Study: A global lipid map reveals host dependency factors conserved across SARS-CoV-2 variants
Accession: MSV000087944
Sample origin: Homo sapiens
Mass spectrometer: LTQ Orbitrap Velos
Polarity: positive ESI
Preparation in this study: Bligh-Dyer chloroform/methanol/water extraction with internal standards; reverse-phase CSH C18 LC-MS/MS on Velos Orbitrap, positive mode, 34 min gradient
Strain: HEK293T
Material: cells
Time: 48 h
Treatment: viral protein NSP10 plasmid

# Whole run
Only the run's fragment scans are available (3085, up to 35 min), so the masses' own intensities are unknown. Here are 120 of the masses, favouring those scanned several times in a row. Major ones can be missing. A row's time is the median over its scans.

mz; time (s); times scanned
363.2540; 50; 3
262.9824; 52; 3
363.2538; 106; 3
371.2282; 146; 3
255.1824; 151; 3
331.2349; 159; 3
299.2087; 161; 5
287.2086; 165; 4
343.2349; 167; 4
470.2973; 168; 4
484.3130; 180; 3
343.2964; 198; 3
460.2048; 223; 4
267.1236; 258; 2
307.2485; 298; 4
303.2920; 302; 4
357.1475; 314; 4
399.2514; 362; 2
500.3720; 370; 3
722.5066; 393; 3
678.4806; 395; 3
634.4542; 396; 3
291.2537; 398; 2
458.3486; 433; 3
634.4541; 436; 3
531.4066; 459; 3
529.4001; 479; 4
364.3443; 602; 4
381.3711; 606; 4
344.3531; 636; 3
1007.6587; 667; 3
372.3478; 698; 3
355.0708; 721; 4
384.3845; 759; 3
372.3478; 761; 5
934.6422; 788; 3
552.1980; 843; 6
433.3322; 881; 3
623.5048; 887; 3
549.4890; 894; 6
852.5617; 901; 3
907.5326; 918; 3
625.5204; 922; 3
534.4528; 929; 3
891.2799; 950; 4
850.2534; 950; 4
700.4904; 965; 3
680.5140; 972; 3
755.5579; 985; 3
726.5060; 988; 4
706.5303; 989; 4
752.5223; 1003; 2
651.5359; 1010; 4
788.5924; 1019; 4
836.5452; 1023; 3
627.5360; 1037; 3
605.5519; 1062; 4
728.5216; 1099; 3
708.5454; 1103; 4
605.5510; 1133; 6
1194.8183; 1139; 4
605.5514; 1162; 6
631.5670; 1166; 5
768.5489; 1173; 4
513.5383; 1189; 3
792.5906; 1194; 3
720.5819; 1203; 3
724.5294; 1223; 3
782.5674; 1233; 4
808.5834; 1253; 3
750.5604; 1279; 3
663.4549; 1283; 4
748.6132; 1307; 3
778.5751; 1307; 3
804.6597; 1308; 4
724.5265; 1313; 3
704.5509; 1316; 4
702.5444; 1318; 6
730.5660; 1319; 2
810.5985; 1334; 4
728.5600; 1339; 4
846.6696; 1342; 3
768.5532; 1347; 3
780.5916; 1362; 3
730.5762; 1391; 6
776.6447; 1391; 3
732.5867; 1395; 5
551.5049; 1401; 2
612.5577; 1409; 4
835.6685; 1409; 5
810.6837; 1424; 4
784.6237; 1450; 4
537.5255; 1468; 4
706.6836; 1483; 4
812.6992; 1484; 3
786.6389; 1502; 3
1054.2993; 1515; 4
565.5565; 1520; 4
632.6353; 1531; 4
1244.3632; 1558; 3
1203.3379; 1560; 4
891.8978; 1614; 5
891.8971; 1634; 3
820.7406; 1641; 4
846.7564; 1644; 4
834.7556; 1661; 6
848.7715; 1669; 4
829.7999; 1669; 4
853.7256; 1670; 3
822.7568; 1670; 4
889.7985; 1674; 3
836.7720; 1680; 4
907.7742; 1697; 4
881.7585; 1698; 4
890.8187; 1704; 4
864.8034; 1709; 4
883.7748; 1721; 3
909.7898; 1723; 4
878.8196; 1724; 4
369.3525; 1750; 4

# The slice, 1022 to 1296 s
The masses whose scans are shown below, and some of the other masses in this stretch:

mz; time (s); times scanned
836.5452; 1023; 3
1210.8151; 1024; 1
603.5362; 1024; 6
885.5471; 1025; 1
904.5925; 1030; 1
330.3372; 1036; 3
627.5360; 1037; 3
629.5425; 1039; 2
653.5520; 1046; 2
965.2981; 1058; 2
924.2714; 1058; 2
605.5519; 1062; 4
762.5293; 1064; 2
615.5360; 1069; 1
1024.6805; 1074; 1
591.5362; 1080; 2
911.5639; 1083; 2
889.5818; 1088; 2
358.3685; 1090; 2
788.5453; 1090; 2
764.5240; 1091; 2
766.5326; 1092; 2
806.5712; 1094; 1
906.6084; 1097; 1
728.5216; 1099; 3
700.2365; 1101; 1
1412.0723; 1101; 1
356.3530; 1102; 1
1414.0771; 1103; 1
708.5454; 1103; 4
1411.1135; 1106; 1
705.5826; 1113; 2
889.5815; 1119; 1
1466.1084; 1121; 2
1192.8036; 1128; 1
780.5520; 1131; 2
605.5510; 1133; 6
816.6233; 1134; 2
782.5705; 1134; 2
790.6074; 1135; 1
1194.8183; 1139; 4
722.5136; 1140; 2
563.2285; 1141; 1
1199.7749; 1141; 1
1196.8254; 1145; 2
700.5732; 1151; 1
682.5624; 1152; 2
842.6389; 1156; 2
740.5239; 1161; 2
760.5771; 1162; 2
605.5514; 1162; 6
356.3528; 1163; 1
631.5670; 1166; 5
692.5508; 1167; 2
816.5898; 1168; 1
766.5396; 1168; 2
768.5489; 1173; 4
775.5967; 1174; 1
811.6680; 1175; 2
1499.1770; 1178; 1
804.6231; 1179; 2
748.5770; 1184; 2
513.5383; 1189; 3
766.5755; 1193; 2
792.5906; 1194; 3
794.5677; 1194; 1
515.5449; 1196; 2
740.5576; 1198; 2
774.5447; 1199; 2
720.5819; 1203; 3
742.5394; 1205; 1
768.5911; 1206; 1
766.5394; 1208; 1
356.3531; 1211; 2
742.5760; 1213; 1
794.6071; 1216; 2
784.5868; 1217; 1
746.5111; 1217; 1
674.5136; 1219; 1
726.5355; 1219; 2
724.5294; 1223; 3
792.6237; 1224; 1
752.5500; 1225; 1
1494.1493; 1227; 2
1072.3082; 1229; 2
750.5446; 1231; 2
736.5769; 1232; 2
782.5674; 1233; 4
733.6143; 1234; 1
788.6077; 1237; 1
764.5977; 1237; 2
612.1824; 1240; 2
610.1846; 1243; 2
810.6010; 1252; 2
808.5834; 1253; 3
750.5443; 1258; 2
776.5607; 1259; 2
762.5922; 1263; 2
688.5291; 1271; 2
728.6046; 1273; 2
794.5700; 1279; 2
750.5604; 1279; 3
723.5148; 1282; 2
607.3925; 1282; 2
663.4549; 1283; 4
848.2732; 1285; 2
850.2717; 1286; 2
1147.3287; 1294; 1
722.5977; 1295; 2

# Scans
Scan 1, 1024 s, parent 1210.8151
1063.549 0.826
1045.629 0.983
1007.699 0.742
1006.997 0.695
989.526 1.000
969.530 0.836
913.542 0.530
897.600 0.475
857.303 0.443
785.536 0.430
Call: Ion formula probably C61H109N11NaO12+. Some main peaks are unassigned, so the spectrum may be mixed.

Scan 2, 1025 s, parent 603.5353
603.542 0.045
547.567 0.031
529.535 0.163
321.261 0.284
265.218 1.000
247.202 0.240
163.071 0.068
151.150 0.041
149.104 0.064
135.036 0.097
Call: Ion formula probably C39H71O4+.

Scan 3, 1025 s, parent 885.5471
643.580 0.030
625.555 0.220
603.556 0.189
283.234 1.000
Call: Ion formula probably C45H83NaO13P+. A better scan would help confirm this. Some main peaks are unassigned, so the spectrum may be mixed.

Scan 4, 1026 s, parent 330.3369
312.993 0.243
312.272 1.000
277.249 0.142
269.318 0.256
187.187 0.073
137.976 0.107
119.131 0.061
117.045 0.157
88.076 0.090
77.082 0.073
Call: Ion formula C20H44NO2+; adduct and structure open. A better scan would help confirm this. Some main peaks are unassigned, so the spectrum may be mixed.

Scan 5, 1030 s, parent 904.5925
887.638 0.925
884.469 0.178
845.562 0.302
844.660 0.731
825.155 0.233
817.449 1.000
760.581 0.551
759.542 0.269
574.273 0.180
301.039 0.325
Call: Ion formula probably C47H87NO13P+. Some main peaks are unassigned, so the spectrum may be mixed.

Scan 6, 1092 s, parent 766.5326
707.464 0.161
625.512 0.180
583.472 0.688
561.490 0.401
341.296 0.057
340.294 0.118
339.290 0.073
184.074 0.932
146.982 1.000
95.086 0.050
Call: Neutral losses: C2H8NO4P to 625.512. Low-mass fragments fit 95.086 C7H11+.

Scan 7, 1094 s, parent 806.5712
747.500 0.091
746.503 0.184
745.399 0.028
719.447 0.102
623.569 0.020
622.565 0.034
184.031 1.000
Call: A weak lead: PC 38:6, C46H80NO8P, [M+H]+. A better scan would help confirm this. (p = 0.67)

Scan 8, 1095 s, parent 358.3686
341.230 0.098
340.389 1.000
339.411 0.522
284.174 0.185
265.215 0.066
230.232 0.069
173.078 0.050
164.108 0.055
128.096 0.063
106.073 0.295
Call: Ion formula probably C22H48NO2+. Some main peaks are unassigned, so the spectrum may be mixed.

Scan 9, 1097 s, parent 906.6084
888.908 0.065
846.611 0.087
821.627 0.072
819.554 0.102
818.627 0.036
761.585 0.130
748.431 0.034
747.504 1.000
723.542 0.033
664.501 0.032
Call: A weak lead: PI 38:3, C47H85O13P, [M+NH4]+. A better scan would help confirm this. (p = 0.69).
Peak formulas, by exact mass: 761.585: C46H82O6P+; 747.504: C36H76O13P+

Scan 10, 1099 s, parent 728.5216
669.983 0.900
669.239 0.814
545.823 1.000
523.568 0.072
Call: Ion formula C38H76NNaO8P+; adduct and structure open. A better scan would help confirm this. Some main peaks are unassigned, so the spectrum may be mixed.

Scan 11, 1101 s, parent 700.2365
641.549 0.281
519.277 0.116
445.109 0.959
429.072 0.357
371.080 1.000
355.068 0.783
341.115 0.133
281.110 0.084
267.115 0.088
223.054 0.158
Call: Reads as siloxane background ion. A better scan would help confirm this. (p = 0.93)

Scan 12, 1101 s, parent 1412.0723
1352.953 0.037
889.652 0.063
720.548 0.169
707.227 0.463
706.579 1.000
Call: Ion formula probably C76H153N2O16P2+. Another ion of the same compound would help confirm this. Some main peaks are unassigned, so the spectrum may be mixed.

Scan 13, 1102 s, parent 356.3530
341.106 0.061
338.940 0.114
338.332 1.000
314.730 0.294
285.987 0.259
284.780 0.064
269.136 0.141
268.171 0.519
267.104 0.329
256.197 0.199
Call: Ion formula C22H46NO2+; adduct and structure open. Some main peaks are unassigned, so the spectrum may be mixed.

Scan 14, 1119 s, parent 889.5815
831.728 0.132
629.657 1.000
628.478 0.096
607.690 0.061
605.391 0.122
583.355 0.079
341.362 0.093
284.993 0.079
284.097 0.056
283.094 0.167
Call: Ion formula probably C47H86O13P+. A better scan would help confirm this.

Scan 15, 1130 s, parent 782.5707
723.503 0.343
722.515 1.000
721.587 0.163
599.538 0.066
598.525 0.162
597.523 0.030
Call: Ion formula probably C44H81NO8P+. A better scan would help confirm this. (p = 0.85).
Peak formulas, by exact mass: 722.515: C41H73NO7P+ (C3H8O lost)

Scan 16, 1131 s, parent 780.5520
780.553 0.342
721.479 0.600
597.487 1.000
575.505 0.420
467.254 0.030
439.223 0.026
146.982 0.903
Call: Likely formula C42H80NO8P ([M+Na]+, ion C42H80NNaO8P+). (p = 0.83). Class: Glycerophospholipids.
Peak formulas, by exact mass: 780.553: precursor; 721.479: C39H71NaO8P+ (C3H9N lost); 575.505: C37H67O4+; 146.982: C2H5NaO4P+

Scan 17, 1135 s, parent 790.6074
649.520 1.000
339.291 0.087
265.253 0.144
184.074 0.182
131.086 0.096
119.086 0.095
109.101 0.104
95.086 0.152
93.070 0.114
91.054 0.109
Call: Low-mass fragments fit 131.086 C10H11+, 119.086 C9H11+, 109.101 C8H13+, 95.086 C7H11+, 93.070 C7H9+, 91.054 C7H7+.

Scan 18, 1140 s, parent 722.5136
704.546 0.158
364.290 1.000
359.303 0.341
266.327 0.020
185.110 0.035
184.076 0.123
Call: Ion formula probably C41H73NO7P+.
Peak formulas, by exact mass: 184.076: C12H10NO+

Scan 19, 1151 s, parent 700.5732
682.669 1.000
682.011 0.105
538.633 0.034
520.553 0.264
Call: Ion formula probably C40H78NO8+. Some main peaks are unassigned, so the spectrum may be mixed.

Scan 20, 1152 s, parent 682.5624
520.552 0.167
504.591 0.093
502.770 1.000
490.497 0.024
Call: Reads as inorganic or metal-containing ion. A better scan would help confirm this. (p = 0.78)

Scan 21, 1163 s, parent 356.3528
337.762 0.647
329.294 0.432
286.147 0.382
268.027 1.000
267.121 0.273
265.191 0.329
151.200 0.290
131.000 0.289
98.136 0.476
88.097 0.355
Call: Ion formula probably C22H46NO2+. Some main peaks are unassigned, so the spectrum may be mixed.

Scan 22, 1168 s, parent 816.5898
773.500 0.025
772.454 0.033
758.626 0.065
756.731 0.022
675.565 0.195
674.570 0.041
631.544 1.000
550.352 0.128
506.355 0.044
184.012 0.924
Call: Ion formula probably C48H83NO7P+. A better scan would help confirm this. (p = 0.69).
Peak formulas, by exact mass: 631.544: C37H76O5P+

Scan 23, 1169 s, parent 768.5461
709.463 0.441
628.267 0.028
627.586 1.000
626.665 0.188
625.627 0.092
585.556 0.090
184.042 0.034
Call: Ion formula probably C43H77NO8P+. What was isolated is the M+2 isotope of that ion.

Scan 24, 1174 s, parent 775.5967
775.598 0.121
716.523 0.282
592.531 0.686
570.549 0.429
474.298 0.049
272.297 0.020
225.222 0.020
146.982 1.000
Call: Ion formula probably C42H84N2O8P+. (p = 0.89). Class: Glycerophospholipids. A better scan would help confirm this.
Peak formulas, by exact mass: 775.598: precursor; 716.523: C39H75NO8P+ (C3H9N lost); 592.531: C37H70NO4+; 474.298: C24H45NO6P+

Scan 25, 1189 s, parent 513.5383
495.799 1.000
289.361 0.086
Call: Reads as inorganic or metal-containing ion. A better scan would help confirm this. (p = 0.78)

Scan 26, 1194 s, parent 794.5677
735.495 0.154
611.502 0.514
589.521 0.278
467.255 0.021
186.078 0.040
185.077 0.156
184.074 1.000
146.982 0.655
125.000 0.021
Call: Ion formula probably C43H82NNaO8P+. (p = 0.67). Class: Glycerophospholipids.
Peak formulas, by exact mass: 735.495: C40H73NaO8P+ (C3H9N lost); 589.521: C38H69O4+; 146.982: C2H5NaO4P+

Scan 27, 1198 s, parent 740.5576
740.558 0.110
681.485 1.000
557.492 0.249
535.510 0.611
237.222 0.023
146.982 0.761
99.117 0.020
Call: A weak lead: PC O-32:1, C40H80NO7P, [M+Na]+. (p = 0.55).
Peak formulas, by exact mass: 740.558: precursor; 681.485: C37H71NaO7P+ (C3H9N lost); 535.510: C35H67O3+; 146.982: C2H5NaO4P+

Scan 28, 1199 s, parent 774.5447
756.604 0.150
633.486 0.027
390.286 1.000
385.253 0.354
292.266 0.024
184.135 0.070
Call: Ion formula probably C45H77NO7P+.

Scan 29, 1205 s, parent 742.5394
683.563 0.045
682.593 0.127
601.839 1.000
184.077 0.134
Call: Ion formula probably C41H77NO8P+. Some main peaks are unassigned, so the spectrum may be mixed.

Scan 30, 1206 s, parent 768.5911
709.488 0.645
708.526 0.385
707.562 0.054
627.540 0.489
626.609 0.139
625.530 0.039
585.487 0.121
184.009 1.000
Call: Ion formula probably C44H83NO7P+. Some main peaks are unassigned, so the spectrum may be mixed.

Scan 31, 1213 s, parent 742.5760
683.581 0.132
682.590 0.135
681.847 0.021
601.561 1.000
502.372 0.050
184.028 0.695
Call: Ion formula probably C42H81NO7P+. A better scan would help confirm this.

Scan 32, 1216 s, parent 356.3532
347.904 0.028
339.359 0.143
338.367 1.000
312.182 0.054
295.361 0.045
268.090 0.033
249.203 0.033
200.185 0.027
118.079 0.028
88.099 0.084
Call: Ion formula probably C22H46NO2+. Some main peaks are unassigned, so the spectrum may be mixed.

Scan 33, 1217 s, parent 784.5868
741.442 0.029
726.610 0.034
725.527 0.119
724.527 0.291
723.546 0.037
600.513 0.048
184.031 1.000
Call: Likely formula C44H82NO8P ([M+H]+, ion C44H83NO8P+). (p = 0.80). Class: Glycerophospholipids. A better scan would help confirm this.
Peak formulas, by exact mass: 724.527: C41H75NO7P+ (C3H8O lost); 600.513: C35H71NO4P+

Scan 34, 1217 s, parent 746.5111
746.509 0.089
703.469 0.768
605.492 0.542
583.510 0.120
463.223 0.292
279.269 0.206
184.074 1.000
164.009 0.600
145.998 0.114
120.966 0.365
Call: Ion formula probably C41H74NNaO7P+. (p = 0.71). Class: Glycerophospholipids. A better scan would help confirm this.
Peak formulas, by exact mass: 746.509: precursor; 703.469: C39H69NaO7P+ (C2H5N lost); 583.510: C39H67O3+; 463.223: C23H37NaO6P+; 279.269: C19H35O+; 164.009: C2H8NNaO4P+; 145.998: C2H6NNaO3P+

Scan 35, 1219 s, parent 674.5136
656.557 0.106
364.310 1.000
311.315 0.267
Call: Ion formula probably C37H73NO7P+. (p = 0.62)

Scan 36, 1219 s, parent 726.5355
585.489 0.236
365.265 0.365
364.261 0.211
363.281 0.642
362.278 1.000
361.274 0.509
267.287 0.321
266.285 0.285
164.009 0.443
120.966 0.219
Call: Ion formula probably C41H75NO7P+. What was isolated is the M+2 isotope of that ion.

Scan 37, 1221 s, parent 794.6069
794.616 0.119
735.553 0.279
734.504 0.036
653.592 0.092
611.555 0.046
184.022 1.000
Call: Ion formula probably C46H85NO7P+. A better scan would help confirm this.

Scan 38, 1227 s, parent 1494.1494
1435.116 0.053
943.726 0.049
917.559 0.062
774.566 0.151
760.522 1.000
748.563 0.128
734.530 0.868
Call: Ion formula probably C80H164N2NaO16P2+. Another ion of the same compound would help confirm this. Some main peaks are unassigned, so the spectrum may be mixed.

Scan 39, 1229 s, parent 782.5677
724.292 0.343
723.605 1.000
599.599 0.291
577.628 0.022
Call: Ion formula probably C42H82NNaO8P+. A better scan would help confirm this.

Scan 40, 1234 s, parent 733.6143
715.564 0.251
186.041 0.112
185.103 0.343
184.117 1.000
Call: Ion formula probably C41H84N2O6P+. What was isolated is the M+2 isotope of that ion.

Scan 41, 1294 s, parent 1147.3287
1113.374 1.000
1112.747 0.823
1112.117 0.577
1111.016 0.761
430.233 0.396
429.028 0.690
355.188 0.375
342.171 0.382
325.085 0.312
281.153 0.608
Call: Ion formula probably C54H60NaO26+.

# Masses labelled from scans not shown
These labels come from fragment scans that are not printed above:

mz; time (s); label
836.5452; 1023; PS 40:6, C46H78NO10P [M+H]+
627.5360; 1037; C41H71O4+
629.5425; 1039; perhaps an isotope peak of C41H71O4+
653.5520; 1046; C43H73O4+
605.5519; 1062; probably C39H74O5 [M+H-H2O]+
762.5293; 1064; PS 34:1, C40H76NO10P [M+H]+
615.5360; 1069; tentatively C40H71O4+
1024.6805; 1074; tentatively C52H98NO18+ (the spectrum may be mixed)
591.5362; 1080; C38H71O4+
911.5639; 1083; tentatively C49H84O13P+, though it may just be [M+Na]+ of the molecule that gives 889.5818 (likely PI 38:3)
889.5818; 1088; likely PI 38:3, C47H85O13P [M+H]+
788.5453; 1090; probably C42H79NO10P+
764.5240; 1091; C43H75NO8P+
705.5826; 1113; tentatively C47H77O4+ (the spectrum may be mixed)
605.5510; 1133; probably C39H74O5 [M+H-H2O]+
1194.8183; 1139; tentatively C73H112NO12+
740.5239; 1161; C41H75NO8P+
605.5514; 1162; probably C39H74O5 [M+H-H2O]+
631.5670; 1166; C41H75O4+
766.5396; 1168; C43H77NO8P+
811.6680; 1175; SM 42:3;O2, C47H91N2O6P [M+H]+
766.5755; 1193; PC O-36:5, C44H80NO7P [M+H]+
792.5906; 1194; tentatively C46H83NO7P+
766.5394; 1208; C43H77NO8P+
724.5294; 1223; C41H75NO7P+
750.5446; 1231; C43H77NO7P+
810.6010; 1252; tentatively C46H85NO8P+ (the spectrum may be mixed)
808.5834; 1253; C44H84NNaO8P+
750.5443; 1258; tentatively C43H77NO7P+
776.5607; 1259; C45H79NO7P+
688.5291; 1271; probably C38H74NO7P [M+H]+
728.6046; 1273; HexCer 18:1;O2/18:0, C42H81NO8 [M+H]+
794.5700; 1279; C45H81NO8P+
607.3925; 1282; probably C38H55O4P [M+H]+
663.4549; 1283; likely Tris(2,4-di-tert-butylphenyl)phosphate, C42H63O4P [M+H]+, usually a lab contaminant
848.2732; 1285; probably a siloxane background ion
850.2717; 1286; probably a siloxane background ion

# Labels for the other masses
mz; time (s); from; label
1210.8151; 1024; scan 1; tentatively C61H109N11NaO12+ (the spectrum may be mixed)
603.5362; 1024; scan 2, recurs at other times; tentatively C39H71O4+ (perhaps background, or a peak's tail)
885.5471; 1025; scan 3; tentatively C45H83NaO13P+ (the spectrum may be mixed)
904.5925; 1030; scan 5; tentatively C47H87NO13P+ (the spectrum may be mixed)
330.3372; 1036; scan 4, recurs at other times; probably C20H44NO2+ (the spectrum may be mixed) (perhaps background, or a peak's tail)
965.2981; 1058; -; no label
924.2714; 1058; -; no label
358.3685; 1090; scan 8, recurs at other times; tentatively C22H48NO2+ (the spectrum may be mixed) (perhaps background, or a peak's tail)
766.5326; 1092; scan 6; no label
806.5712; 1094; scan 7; tentatively PC 38:6, C46H80NO8P [M+H]+
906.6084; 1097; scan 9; tentatively PI 38:3, C47H85O13P [M+NH4]+
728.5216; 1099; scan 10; probably C38H76NNaO8P+ (the spectrum may be mixed)
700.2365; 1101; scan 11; probably a siloxane background ion
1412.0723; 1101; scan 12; tentatively C76H153N2O16P2+ (the spectrum may be mixed)
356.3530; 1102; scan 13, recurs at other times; probably C22H46NO2+ (the spectrum may be mixed) (perhaps background, or a peak's tail)
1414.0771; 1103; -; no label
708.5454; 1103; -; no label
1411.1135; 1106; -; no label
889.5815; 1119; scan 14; tentatively C47H86O13P+
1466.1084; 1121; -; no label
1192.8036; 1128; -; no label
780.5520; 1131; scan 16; probably C42H80NO8P [M+Na]+
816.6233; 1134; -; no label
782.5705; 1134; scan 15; tentatively C44H81NO8P+
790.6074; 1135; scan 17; no label
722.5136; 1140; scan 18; tentatively C41H73NO7P+
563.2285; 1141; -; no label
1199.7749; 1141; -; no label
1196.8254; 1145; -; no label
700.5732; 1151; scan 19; tentatively C40H78NO8+ (the spectrum may be mixed)
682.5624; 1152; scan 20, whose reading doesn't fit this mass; no label
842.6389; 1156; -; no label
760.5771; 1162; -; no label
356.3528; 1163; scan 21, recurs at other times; tentatively C22H46NO2+ (the spectrum may be mixed) (perhaps background, or a peak's tail)
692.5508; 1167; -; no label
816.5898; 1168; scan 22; tentatively C48H83NO7P+
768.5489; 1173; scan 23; perhaps an isotope peak of C43H77NO8P+
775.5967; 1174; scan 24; tentatively C42H84N2O8P+
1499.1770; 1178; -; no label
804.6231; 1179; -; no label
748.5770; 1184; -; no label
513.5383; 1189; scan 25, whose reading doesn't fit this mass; no label
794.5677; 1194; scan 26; tentatively C43H82NNaO8P+
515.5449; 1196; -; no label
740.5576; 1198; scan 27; tentatively PC O-32:1, C40H80NO7P [M+Na]+
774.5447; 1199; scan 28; tentatively C45H77NO7P+
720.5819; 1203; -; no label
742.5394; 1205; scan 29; tentatively C41H77NO8P+ (the spectrum may be mixed)
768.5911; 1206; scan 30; tentatively C44H83NO7P+ (the spectrum may be mixed)
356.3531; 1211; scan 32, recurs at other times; tentatively C22H46NO2+ (the spectrum may be mixed) (perhaps background, or a peak's tail)
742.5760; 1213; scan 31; tentatively C42H81NO7P+
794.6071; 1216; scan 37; tentatively C46H85NO7P+
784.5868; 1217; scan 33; probably C44H82NO8P [M+H]+
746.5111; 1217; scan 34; tentatively C41H74NNaO7P+
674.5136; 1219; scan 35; tentatively C37H73NO7P+
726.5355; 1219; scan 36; perhaps an isotope peak of C41H75NO7P+
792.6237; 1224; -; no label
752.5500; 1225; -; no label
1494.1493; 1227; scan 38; tentatively C80H164N2NaO16P2+ (the spectrum may be mixed)
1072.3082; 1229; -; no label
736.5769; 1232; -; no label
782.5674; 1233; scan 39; tentatively C42H82NNaO8P+
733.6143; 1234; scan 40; perhaps an isotope peak of C41H84N2O6P+
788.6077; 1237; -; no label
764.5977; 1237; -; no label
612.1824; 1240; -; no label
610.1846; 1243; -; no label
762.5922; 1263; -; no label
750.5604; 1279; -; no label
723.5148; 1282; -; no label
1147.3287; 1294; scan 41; tentatively C54H60NaO26+
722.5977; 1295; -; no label